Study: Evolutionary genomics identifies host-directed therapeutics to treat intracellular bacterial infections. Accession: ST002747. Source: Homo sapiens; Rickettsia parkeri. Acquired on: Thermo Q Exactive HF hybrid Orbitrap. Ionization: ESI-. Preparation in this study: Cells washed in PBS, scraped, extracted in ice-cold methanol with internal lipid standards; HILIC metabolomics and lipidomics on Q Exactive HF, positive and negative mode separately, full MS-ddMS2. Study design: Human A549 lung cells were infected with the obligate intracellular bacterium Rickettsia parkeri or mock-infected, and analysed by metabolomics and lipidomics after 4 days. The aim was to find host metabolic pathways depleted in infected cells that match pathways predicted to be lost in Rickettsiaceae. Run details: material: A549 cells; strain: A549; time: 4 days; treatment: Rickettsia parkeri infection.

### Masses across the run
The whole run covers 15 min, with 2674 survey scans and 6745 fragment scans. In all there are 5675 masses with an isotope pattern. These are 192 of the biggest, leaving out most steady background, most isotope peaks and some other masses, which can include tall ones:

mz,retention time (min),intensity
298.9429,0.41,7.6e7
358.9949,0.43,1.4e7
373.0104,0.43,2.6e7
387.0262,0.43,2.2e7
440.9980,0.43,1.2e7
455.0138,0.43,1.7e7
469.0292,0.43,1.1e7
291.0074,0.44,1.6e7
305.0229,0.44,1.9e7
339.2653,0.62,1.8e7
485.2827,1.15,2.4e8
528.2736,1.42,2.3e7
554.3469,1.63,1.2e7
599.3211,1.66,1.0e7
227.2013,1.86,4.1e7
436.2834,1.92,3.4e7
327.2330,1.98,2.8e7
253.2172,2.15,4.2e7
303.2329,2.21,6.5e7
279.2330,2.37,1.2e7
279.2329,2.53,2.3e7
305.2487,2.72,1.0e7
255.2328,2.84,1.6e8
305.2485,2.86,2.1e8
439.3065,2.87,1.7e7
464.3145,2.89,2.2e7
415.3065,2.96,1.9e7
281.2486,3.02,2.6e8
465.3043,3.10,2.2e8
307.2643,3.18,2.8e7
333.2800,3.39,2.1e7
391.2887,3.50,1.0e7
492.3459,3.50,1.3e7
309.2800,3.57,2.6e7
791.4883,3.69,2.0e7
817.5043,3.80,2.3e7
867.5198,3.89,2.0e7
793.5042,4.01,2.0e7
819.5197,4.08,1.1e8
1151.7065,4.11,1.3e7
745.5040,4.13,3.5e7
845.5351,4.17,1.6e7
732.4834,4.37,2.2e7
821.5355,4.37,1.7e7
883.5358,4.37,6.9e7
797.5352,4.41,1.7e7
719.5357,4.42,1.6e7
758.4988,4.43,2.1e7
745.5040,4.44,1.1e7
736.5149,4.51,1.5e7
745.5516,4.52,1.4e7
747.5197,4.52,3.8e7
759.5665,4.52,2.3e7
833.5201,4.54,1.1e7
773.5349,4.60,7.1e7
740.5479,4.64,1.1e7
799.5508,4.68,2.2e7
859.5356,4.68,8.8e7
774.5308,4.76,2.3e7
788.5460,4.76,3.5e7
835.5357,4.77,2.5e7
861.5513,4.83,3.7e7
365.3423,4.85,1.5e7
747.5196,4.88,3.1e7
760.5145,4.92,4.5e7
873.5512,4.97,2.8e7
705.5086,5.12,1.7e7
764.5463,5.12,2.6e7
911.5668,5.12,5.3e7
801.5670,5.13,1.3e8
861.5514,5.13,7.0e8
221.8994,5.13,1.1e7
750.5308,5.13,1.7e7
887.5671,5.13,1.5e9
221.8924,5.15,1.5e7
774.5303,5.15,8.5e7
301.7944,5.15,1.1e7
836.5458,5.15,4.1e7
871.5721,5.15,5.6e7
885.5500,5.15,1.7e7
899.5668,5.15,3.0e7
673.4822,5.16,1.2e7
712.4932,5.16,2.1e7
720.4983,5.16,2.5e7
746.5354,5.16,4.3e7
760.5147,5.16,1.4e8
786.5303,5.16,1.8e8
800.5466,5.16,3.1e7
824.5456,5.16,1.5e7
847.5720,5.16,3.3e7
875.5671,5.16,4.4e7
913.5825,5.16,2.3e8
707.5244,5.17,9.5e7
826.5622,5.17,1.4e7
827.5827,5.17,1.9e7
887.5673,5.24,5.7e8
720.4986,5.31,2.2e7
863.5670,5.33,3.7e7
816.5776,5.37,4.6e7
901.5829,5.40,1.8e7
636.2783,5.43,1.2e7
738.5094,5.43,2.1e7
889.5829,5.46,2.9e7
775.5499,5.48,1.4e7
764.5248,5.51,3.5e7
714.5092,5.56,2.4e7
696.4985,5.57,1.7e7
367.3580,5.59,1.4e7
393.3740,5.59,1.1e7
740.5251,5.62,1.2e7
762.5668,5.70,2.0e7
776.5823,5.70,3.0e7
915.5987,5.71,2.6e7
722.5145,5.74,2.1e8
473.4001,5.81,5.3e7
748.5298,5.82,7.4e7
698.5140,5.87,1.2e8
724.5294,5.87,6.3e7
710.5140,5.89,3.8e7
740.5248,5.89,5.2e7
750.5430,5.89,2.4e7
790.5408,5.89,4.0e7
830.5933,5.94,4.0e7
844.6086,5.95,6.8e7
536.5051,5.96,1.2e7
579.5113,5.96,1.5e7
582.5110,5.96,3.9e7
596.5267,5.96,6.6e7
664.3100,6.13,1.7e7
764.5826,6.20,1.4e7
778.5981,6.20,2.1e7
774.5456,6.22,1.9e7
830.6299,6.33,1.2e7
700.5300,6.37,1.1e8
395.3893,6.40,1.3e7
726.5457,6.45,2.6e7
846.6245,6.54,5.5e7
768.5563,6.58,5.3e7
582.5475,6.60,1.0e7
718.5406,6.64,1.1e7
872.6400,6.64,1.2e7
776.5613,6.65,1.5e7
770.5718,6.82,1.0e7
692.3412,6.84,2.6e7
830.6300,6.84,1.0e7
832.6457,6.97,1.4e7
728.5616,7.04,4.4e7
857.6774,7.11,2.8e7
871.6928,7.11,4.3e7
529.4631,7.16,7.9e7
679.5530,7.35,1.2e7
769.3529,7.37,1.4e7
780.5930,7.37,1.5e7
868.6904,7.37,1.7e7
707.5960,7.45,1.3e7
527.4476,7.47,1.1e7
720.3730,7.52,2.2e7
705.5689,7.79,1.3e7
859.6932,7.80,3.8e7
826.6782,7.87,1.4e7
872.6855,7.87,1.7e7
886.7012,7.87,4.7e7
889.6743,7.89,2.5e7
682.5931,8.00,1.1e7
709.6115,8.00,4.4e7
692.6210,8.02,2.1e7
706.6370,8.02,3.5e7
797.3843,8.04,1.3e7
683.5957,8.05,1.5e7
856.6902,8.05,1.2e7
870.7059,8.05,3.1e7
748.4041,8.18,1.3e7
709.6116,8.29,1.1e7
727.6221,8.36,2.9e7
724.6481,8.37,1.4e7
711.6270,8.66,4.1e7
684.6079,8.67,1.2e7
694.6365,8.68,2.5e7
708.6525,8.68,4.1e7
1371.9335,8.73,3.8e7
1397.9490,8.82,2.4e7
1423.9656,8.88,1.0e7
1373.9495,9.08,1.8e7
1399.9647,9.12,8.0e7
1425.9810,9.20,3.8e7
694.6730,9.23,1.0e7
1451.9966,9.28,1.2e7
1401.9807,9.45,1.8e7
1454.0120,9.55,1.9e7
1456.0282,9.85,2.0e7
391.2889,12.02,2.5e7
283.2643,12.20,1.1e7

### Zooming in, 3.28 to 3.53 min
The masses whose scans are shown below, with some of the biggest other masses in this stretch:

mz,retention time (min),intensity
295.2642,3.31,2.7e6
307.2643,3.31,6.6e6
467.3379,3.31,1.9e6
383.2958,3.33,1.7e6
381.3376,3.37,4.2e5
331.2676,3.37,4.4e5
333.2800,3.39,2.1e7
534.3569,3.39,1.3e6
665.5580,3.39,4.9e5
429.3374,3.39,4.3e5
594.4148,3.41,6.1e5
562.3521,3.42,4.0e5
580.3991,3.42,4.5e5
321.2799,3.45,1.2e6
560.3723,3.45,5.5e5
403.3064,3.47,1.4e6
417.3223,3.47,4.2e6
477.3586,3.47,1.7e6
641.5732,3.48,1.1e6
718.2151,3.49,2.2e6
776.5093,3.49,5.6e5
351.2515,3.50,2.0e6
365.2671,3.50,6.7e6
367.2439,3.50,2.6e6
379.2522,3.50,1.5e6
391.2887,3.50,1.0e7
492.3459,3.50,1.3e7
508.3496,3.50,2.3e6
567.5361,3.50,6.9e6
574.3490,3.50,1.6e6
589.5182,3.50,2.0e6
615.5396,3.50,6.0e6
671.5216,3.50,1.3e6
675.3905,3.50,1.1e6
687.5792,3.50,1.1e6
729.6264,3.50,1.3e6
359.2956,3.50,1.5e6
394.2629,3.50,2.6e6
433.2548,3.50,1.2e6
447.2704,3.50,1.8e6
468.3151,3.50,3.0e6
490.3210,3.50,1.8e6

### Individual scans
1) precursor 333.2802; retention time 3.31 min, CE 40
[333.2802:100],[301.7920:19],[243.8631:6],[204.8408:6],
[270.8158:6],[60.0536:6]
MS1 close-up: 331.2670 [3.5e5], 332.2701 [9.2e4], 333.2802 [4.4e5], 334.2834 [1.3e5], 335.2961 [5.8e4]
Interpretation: Ion formula C22H37O2-; adduct and structure open. A better scan would help confirm this.

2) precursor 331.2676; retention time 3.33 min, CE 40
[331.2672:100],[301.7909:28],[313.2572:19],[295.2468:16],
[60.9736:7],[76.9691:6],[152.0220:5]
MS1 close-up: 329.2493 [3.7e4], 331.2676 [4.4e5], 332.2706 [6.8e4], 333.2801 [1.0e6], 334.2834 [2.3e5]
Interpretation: Best ion formula, uncertain: C19H37O4-. The selected precursor is its M+2 isotope peak.

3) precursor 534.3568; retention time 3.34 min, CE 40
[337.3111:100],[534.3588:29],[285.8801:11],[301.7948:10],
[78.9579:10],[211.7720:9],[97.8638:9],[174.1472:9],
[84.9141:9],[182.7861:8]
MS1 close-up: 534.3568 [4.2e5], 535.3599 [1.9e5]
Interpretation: Best ion formula, uncertain: C27H53NO7P-. A better scan would help confirm this. Estimated probability 0.82.
Peak formulas, by exact mass: 337.3111 C22H41O2-; 534.3588 C27H53NO7P- (precursor)

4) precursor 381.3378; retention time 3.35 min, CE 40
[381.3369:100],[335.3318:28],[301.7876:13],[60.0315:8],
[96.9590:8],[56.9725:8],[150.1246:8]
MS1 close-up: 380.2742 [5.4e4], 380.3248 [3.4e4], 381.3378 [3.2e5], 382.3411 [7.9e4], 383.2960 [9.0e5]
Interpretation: Best ion formula, uncertain: C24H45O3-.

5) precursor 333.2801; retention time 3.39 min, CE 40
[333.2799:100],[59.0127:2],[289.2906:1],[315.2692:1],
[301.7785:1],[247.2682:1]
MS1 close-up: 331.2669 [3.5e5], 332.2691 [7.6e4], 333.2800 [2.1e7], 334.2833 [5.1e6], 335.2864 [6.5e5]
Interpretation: Ion formula C22H37O2-; adduct and structure open.

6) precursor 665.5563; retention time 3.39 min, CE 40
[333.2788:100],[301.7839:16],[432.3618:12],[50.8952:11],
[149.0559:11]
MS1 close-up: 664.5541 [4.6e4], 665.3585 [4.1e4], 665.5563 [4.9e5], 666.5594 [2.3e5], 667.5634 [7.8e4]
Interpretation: Likely inorganic or metal-containing ion. A better scan would help confirm this. Estimated probability 0.78.

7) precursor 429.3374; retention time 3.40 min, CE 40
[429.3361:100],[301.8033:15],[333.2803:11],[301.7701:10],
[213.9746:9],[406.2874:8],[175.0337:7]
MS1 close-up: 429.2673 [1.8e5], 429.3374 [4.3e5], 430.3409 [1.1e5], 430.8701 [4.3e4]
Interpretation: Best ion formula, uncertain: C28H45O3-. A better scan would help confirm this.

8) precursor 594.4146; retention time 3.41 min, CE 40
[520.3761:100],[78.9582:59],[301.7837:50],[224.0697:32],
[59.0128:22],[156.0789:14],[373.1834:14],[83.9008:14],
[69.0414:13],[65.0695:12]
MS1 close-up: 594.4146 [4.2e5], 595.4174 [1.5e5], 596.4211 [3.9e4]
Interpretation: Best ion formula, uncertain: C30H61NO8P-. Estimated probability 0.61.
Chance of each structure for C28H58NO6P [M+CH3COO]-: CCCCCCCCCCCCC=CCCCCCOCC(COP(=O)([O-])OCC[N+](C)(C)C)OC: 0.07; none of these: 0.93
Peak formulas, by exact mass: 78.9582 O3P-; 156.0789 C4H15NO3P-; 224.0697 C7H15NO5P-; 520.3761 C27H55NO6P- (C3H6O2 lost)

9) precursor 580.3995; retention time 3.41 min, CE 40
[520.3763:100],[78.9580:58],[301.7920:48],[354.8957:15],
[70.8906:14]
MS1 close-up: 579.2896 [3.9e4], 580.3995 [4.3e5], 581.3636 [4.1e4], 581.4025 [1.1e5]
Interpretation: Probably LPC O-20:1, C28H58NO6P, as [M+HCOO]-.

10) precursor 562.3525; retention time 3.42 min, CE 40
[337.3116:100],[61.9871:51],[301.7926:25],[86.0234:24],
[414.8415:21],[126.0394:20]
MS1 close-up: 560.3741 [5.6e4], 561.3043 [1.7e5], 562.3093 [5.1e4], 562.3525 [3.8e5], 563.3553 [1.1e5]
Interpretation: Best ion formula, uncertain: C28H53NO8P-. Another ion of the same compound would help confirm this.

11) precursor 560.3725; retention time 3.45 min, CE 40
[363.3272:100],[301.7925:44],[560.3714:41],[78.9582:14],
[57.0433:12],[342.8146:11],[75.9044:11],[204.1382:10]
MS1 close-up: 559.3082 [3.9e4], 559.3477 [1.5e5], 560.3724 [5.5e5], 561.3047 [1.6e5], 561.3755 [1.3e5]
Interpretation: Tentatively the lipid LPE 24:2 (C29H56NO7P, [M-H]-). Estimated probability 0.64.
Peak formulas, by exact mass: 78.9582 O3P-; 204.1382 C13H18NO-; 363.3272 C24H43O2-; 560.3714 C29H55NO7P- (precursor)

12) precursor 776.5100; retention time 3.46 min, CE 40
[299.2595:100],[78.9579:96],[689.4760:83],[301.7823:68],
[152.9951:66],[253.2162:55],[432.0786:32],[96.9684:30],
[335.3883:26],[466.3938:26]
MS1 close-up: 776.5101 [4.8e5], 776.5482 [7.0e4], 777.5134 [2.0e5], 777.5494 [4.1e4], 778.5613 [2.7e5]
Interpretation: Ion C40H75NO11P-, likely [M-H]- of C40H76NO11P; structure open. Estimated probability 0.90.
Peak formulas, by exact mass: 152.9951 C3H6O5P-; 253.2162 C16H29O2-; 299.2595 C18H35O3-; 689.4760 C37H70O9P- (C3H5NO2 lost)

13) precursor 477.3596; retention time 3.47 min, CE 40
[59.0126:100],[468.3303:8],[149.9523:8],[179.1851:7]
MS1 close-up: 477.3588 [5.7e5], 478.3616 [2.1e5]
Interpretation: Best ion formula, uncertain: C29H49O5-.

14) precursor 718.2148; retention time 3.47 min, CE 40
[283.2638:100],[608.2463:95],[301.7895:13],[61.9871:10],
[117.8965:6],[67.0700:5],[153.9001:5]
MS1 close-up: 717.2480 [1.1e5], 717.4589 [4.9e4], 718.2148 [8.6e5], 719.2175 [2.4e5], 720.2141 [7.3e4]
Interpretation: Tentative formulas, best first: C29H40N3O16S- 0.54. Top candidate: [M-H]- of C29H41N3O16S. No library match.

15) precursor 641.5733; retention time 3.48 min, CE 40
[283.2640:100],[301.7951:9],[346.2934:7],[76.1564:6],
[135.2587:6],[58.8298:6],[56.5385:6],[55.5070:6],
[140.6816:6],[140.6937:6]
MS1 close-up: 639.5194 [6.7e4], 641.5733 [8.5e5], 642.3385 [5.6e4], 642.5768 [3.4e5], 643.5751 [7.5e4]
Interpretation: Best ion formula, uncertain: C39H77O6-.
Peak formulas, by exact mass: 283.2640 C18H35O2-

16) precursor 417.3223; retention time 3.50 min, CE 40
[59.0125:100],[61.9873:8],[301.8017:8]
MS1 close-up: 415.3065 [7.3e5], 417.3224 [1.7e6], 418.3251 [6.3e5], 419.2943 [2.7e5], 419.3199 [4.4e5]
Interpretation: Best ion formula, uncertain: C23H45O6-. A better scan would help confirm this.

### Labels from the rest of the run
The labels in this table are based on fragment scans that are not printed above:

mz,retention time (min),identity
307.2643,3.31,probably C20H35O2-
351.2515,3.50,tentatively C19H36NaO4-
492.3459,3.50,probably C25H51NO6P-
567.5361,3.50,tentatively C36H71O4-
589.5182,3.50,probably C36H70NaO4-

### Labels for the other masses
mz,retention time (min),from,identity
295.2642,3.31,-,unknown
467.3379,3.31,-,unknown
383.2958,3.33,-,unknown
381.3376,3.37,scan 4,tentatively C24H45O3-
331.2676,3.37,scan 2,perhaps an isotope peak of C19H37O4-
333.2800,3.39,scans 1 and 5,probably C22H37O2-
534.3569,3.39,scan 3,tentatively C27H53NO7P-
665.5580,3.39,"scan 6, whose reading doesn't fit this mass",unknown
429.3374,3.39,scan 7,tentatively C28H45O3-
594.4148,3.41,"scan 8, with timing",probably [M+CH3COO]- of the molecule that gives 580.3991 (likely LPC O-20:1)
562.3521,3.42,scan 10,tentatively C28H53NO8P-
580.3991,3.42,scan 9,"likely LPC O-20:1, C28H58NO6P [M+HCOO]-"
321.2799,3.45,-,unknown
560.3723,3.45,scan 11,"tentatively LPE 24:2, C29H56NO7P [M-H]-"
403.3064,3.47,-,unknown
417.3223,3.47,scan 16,tentatively C23H45O6-
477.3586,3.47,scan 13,tentatively C29H49O5-
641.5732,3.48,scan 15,tentatively C39H77O6-
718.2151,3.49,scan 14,unknown
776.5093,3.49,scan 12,probably C40H76NO11P [M-H]-
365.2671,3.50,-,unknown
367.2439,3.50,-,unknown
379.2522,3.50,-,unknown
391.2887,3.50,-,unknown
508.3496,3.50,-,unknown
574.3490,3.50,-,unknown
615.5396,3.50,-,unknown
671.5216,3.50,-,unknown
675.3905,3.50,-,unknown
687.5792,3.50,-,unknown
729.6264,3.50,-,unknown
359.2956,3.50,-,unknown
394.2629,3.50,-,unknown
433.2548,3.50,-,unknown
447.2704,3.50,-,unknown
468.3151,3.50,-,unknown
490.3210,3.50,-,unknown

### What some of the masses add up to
- At 3.42 min, 2 masses probably come from one molecule, likely LPC O-20:1 (C28H58NO6P): 580.3991 [M+HCOO]- and 594.4148 [M+CH3COO]-.